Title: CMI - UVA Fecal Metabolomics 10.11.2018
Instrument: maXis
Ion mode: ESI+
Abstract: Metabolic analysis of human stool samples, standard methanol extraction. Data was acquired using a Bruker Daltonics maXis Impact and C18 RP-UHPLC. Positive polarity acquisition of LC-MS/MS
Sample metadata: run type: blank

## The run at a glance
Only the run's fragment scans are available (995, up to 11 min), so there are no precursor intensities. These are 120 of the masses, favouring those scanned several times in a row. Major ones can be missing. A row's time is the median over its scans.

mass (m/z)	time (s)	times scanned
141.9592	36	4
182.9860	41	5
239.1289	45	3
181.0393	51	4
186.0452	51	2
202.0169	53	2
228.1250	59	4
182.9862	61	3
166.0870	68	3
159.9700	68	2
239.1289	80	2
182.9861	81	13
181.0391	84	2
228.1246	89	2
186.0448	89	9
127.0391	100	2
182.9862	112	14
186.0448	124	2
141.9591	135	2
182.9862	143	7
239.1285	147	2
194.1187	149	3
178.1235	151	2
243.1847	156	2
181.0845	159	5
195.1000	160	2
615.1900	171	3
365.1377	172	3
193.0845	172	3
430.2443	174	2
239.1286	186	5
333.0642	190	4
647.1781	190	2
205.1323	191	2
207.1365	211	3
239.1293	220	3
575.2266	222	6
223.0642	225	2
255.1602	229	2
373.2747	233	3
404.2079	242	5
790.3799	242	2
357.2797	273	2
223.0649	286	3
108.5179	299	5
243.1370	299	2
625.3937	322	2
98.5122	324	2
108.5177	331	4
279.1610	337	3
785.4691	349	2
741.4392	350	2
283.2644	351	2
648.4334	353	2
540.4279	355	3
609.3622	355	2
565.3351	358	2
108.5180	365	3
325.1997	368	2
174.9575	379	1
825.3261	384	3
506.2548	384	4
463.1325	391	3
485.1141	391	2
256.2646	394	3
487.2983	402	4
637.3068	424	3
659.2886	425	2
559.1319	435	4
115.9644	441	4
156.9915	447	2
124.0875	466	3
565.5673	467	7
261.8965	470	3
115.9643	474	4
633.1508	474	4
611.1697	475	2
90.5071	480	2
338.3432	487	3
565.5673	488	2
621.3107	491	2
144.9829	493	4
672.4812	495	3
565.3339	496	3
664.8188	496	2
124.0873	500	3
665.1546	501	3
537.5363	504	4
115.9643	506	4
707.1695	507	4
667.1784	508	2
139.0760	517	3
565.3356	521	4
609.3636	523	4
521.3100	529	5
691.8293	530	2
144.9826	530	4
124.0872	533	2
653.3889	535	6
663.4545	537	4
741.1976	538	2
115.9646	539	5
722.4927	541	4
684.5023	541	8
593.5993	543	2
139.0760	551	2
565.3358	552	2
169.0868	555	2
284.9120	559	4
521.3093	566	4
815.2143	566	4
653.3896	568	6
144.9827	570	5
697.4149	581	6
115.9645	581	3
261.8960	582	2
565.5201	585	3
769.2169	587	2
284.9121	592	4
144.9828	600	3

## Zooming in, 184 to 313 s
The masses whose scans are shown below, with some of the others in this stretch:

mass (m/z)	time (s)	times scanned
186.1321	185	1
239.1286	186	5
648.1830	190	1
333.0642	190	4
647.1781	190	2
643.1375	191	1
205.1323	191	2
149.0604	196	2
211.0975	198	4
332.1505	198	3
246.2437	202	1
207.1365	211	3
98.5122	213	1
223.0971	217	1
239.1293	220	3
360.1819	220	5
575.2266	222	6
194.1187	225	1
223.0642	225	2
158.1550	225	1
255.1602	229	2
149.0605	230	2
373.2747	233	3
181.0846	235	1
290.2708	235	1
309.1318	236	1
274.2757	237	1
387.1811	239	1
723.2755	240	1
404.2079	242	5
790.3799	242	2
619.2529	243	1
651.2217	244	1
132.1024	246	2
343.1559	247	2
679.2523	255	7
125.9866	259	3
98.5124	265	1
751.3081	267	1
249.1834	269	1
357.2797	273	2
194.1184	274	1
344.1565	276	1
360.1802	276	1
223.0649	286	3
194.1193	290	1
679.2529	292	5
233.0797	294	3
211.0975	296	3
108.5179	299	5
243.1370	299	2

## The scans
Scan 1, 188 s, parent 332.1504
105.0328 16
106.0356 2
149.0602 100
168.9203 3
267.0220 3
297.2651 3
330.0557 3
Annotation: Composition C18H22NO5+; not identified further. This scan alone may not settle the call. (p = 0.94).
Peak assignments: 149.0602 = C9H9O2+; 105.0328 = C7H5O+

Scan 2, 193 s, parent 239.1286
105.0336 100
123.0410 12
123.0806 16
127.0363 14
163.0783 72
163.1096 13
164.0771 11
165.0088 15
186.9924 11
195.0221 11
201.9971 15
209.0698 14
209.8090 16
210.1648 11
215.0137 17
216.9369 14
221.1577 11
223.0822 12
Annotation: Ion formula probably C13H19O4+. Much of the strong signal is not assigned to this ion.

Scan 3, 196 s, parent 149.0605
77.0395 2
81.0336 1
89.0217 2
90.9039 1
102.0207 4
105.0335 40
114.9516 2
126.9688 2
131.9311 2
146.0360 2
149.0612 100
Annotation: Composition C9H9O2+; not identified further. (p = 1.00).
Peak assignments: 149.0612 = C9H9O2+ precursor; 105.0335 = C7H5O+ loss of C2H4O; 77.0395 = C6H5+ loss of C3H4O2
Candidates, with the chance of each: Cinnamic acid, O=C(O)C=Cc1ccccc1 as [M+H]+, p=11%; Vinyl benzoate, C=COC(=O)c1ccccc1 as [M+H]+, p=8%; 2-Hydroxyethyl benzoate, O=C(OCCO)c1ccccc1 as [M+H-H2O]+, p=5%; 2-phenyl-1,3-dioxolan-2-ol, OC1(c2ccccc2)OCCO1 as [M+H-H2O]+, p=3%; other, p=73%

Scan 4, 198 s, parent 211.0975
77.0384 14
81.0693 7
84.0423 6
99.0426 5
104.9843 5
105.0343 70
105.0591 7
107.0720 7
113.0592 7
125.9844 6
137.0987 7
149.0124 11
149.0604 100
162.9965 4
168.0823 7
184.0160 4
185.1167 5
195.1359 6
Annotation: Ion C11H15O4+, likely [M+H]+ of C11H14O4; structure open. (p = 0.94).
Peak assignments: 149.0604 = C9H9O2+ loss of C2H6O2; 113.0592 = C6H9O2+ loss of C5H6O2; 105.0343 = C7H5O+; 81.0693 = C6H9+; 77.0384 = C6H5+
Candidates for C11H14O4 [M+H]+, with the chance of each: 2-(2-Hydroxyethoxy)ethyl benzoate, O=C(OCCOCCO)c1ccccc1, p=46%; 2-(methoxymethoxy)ethyl benzoate, COCOCCOC(=O)c1ccccc1, p=7%; other, p=47%

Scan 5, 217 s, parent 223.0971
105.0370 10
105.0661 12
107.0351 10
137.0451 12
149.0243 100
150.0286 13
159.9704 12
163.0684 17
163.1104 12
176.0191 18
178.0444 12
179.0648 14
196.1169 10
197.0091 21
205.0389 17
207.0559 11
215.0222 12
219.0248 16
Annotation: Ion C12H15O4+, likely [M+H]+ of C12H14O4; structure open. Much of the strong signal is not assigned to this ion.

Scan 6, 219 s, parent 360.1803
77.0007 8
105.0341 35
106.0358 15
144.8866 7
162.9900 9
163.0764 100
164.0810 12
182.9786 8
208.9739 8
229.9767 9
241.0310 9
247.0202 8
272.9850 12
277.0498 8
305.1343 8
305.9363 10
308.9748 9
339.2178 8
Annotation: Ion formula probably C20H26NO5+. (p = 0.77).
Peak assignments: 163.0764 = C10H11O2+; 105.0341 = C7H5O+

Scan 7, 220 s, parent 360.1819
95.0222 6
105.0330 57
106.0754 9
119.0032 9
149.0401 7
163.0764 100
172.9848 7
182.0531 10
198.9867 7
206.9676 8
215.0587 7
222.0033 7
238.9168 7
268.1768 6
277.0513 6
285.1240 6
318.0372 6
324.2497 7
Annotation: Composition C20H26NO5+; not identified further. (p = 0.91).
Peak assignments: 163.0764 = C10H11O2+; 105.0330 = C7H5O+

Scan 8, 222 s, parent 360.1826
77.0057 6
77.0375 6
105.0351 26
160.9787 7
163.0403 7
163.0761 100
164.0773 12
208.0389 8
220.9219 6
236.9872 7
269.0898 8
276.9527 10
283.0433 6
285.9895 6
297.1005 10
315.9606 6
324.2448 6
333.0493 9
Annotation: Composition C20H26NO5+; not identified further. (p = 0.92).
Peak assignments: 163.0761 = C10H11O2+; 163.0403 = C9H7O3+; 77.0375 = C6H5+

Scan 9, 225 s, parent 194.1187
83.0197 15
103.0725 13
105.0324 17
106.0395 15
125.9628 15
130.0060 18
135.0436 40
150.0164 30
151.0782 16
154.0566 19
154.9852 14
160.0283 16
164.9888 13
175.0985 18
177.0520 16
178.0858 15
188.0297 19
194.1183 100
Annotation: Ion formula probably C11H16NO2+.

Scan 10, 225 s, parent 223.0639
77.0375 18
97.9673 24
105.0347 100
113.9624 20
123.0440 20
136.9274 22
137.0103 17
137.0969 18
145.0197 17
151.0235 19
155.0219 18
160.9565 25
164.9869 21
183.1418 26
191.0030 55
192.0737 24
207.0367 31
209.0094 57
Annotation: Ion formula probably C9H19S3+. This scan alone may not settle the call. Much of the strong signal is not assigned to this ion.

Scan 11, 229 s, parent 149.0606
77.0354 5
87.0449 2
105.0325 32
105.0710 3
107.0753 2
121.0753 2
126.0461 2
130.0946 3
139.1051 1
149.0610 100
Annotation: Ion C9H9O2+, likely [M+H]+ of C9H8O2; structure open. (p = 0.98).
Peak assignments: 149.0610 = C9H9O2+ precursor; 105.0710 = C8H9+ loss of CO2; 105.0325 = C7H5O+ loss of C2H4O
Candidates for C9H8O2 [M+H]+, with the chance of each: Cinnamic acid, O=C(O)C=Cc1ccccc1, p=28%; Vinyl benzoate, C=COC(=O)c1ccccc1, p=11%; other, p=61%

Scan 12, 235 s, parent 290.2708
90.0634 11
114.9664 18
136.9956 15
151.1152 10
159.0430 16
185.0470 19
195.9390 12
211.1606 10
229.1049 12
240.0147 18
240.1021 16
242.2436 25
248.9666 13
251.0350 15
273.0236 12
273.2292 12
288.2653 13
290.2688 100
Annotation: Ion formula probably C16H36NO3+. This scan alone may not settle the call. Much of the strong signal is not assigned to this ion.

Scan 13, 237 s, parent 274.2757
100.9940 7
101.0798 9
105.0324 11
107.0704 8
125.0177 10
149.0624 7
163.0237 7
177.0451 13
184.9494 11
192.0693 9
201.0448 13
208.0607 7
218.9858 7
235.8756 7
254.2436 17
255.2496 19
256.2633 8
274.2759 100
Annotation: Ion formula probably C16H36NO2+. This scan alone may not settle the call.

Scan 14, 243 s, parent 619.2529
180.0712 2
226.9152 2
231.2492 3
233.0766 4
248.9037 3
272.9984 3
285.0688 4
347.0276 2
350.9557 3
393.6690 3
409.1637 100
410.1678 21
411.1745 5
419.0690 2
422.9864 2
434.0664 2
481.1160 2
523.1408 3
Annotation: Ion formula probably C33H40NaO10+. (p = 0.55)

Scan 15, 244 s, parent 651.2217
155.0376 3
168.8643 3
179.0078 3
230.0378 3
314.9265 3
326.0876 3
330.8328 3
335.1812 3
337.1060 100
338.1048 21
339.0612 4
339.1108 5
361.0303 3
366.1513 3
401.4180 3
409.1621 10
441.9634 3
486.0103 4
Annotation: Ion formula probably C36H36NaO10+. (p = 0.54)

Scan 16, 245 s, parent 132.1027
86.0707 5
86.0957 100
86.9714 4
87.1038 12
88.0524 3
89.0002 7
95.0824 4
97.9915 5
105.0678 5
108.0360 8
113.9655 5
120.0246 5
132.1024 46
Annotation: Tentatively Leucine, CC(C)CC(N)C(=O)O or a related isomer (C6H13NO2, [M+H]+). This scan alone may not settle the call. (p = 0.56).
Peak assignments: 132.1024 = C6H14NO2+ precursor; 86.0957 = C5H12N+ loss of CH2O2

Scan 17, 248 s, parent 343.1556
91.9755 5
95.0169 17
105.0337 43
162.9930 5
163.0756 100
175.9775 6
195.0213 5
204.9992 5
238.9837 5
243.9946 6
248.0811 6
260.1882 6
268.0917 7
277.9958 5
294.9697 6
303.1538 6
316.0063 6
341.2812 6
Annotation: [M+H]+ of C20H22O5; probably Di(propylene glycol) dibenzoate, CC(COCC(C)OC(=O)c1ccccc1)OC(=O)c1ccccc1 or a near isomer. (p = 0.74).
Peak assignments: 163.0756 = C10H11O2+; 105.0337 = C7H5O+
Candidates for C20H22O5 [M+H]+, with the chance of each: Di(propylene glycol) dibenzoate, CC(COCC(C)OC(=O)c1ccccc1)OC(=O)c1ccccc1, p=43%; 3-(3-benzoyloxypropoxy)propyl benzoate, O=C(OCCCOCCCOC(=O)c1ccccc1)c1ccccc1, p=9%; 2-(2-benzoyloxypropoxy)propyl benzoate, CC(COC(=O)c1ccccc1)OCC(C)OC(=O)c1ccccc1, p=8%; other, p=40%

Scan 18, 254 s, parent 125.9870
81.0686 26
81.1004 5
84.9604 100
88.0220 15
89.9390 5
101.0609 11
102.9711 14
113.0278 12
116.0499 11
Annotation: Not annotated.

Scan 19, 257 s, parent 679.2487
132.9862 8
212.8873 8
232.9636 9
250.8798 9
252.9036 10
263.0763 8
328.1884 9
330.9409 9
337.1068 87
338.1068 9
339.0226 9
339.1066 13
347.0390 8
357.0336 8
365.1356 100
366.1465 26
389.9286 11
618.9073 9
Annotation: Ion formula probably C35H35N8O5S+. (p = 0.57).
Peak assignments: 339.1066 = C20H19O3S+
Candidates for C35H34N8O5S [M+H]+, with the chance of each: [C-]#[N+]C(=Cc1cc2c(s1)-c1ccc(N(C)CCOC(=O)NCc3ccc(COc4nc(N)nc5nc[nH]c45)cc3)cc1C2(C)C)C(=O)OC, p=20%; COC(=O)C(C#N)=Cc1cc2c(s1)-c1ccc(N(C)CCOC(=O)NCc3ccc(COc4nc(N)nc5nc[nH]c45)cc3)cc1C2(C)C, p=10%; other, p=70%

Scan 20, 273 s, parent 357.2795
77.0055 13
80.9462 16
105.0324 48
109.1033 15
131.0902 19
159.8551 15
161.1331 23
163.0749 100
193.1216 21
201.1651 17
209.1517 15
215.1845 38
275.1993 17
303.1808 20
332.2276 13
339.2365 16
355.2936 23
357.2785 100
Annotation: Ion formula probably C24H37O2+.

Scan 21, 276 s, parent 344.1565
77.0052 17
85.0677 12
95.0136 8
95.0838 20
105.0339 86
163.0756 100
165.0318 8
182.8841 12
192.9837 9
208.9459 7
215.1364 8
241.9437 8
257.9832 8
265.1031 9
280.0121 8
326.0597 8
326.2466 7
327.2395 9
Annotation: Small ions: 95.0136 C5H3O2+.

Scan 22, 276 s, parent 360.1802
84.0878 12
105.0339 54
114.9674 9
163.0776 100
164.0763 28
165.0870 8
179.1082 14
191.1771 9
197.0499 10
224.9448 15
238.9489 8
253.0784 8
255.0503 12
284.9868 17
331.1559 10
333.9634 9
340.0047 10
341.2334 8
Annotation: Composition C20H26NO5+; not identified further. Much of the strong signal is not assigned to this ion.

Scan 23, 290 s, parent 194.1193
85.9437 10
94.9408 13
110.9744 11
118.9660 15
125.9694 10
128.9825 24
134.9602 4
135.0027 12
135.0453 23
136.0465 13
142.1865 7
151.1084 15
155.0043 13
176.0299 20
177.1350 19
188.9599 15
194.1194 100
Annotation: Ion formula probably C11H16NO2+. This scan alone may not settle the call. Much of the strong signal is not assigned to this ion.

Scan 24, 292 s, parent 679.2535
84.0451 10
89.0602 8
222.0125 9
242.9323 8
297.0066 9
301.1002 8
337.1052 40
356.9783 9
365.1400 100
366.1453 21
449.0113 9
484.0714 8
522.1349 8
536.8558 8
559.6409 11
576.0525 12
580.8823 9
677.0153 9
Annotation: Ion formula probably C38H40NaO10+. This ion alone may not settle the call. (p = 0.58)

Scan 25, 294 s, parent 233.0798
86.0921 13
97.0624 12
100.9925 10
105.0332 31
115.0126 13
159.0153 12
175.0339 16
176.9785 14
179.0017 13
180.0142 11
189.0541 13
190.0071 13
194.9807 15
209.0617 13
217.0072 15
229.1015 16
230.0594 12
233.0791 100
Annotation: Ion formula probably C11H14NaO4+. This scan alone may not settle the call. Much of the strong signal is not assigned to this ion.

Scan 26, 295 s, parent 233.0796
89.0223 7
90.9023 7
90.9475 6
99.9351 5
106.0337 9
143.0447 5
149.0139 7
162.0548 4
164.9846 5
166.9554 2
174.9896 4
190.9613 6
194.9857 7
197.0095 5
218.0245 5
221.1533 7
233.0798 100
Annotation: Ion formula probably C11H14NaO4+. This scan alone may not settle the call.

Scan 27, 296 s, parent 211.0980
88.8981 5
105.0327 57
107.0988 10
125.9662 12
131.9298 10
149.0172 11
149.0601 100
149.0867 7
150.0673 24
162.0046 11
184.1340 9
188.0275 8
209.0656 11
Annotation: Likely 2-(2-Hydroxyethoxy)ethyl benzoate, O=C(OCCOCCO)c1ccccc1 (C11H14O4, [M+H]+). This scan alone may not settle the call. (p = 0.72).
Peak assignments: 150.0673 = C9H10O2+•; 149.0601 = C9H9O2+ (piece *CCOC(=O)c1ccccc1); 105.0327 = C7H5O+ benzoyl
Candidates for C11H14O4 [M+H]+, with the chance of each: 2-(2-Hydroxyethoxy)ethyl benzoate, O=C(OCCOCCO)c1ccccc1, p=72%; other, p=28%

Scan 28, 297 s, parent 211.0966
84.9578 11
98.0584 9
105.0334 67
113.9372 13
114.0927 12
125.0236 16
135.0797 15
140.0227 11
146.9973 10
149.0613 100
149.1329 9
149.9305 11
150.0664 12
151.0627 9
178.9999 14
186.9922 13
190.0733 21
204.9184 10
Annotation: Ion C11H15O4+, likely [M+H]+ of C11H14O4; structure open. Much of the strong signal is not assigned to this ion.

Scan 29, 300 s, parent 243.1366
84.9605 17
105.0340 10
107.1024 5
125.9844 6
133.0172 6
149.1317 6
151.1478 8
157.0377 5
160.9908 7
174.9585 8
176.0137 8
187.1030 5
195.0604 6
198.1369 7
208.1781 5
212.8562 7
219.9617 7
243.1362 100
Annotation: Ion formula probably C14H20NaO2+. This ion alone may not settle the call.

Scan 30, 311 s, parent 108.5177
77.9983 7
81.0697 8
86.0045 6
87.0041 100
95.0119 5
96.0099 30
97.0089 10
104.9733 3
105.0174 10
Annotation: Unknown.

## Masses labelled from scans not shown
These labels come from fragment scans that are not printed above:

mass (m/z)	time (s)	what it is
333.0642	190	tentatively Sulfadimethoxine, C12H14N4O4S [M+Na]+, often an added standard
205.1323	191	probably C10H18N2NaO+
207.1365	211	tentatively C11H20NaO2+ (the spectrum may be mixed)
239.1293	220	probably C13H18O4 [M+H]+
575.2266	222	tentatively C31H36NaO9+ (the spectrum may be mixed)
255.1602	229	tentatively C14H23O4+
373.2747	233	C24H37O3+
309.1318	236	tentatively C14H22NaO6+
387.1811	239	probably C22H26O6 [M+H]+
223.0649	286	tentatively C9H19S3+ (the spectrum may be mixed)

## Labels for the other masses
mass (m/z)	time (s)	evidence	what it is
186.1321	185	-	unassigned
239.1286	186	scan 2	tentatively C13H19O4+ (the spectrum may be mixed)
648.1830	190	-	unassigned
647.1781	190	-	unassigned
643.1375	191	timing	probably [2M+Na]+ of the molecule that gives 333.0642 (tentatively Sulfadimethoxine), often an added standard
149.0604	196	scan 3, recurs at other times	C9H9O2+ (perhaps background, or a peak's tail)
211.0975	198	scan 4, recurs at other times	probably C11H14O4 [M+H]+ (perhaps background, or a peak's tail)
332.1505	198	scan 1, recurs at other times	probably C18H22NO5+ (perhaps background, or a peak's tail)
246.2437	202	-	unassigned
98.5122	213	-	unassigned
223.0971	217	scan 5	probably C12H14O4 [M+H]+ (the spectrum may be mixed)
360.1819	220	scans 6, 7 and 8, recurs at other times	tentatively C20H26NO5+ (perhaps background, or a peak's tail)
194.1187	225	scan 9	tentatively C11H16NO2+
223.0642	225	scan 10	tentatively C9H19S3+ (the spectrum may be mixed)
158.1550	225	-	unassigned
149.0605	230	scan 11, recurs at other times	probably C9H8O2 [M+H]+ (perhaps background, or a peak's tail)
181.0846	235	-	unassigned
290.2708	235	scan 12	tentatively C16H36NO3+ (the spectrum may be mixed)
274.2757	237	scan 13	tentatively C16H36NO2+
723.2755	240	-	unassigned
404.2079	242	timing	probably [M+NH4]+ of the molecule that gives 387.1811 (C22H26O6)
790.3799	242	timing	probably [2M+NH4]+ of the molecule that gives 387.1811 (C22H26O6)
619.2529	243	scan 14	tentatively C33H40NaO10+
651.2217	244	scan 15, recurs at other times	tentatively C36H36NaO10+ (perhaps background, or a peak's tail)
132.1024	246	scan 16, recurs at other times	tentatively Leucine or an isomer, C6H13NO2 [M+H]+ (perhaps background, or a peak's tail)
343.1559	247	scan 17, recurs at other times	likely Di(propylene glycol) dibenzoate or an isomer, C20H22O5 [M+H]+, usually a lab contaminant (perhaps background, or a peak's tail)
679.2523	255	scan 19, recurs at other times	tentatively C35H35N8O5S+ (perhaps background, or a peak's tail)
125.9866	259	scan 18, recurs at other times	unassigned (perhaps background, or a peak's tail)
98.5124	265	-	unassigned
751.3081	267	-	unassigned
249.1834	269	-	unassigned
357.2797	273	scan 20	tentatively C24H37O2+
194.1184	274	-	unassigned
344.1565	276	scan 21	unassigned
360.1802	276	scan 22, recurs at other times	probably C20H26NO5+ (the spectrum may be mixed) (perhaps background, or a peak's tail)
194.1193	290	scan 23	tentatively C11H16NO2+ (the spectrum may be mixed)
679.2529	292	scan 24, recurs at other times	tentatively C38H40NaO10+ (perhaps background, or a peak's tail)
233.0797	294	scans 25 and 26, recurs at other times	tentatively C11H14NaO4+ (the spectrum may be mixed) (perhaps background, or a peak's tail)
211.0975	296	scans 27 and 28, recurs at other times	likely 2-(2-Hydroxyethoxy)ethyl benzoate, C11H14O4 [M+H]+, usually a lab contaminant (perhaps background, or a peak's tail)
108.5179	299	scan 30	unassigned
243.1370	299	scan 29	tentatively C14H20NaO2+

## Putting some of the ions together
- At 190 s, 2 masses probably come from one molecule, tentatively Sulfadimethoxine (C12H14N4O4S), often an added standard: 333.0642 [M+Na]+ and 643.1375 [2M+Na]+.
- At 239 s, 3 masses probably come from one molecule, C22H26O6: 387.1811 [M+H]+, 404.2079 [M+NH4]+ and 790.3799 [2M+NH4]+.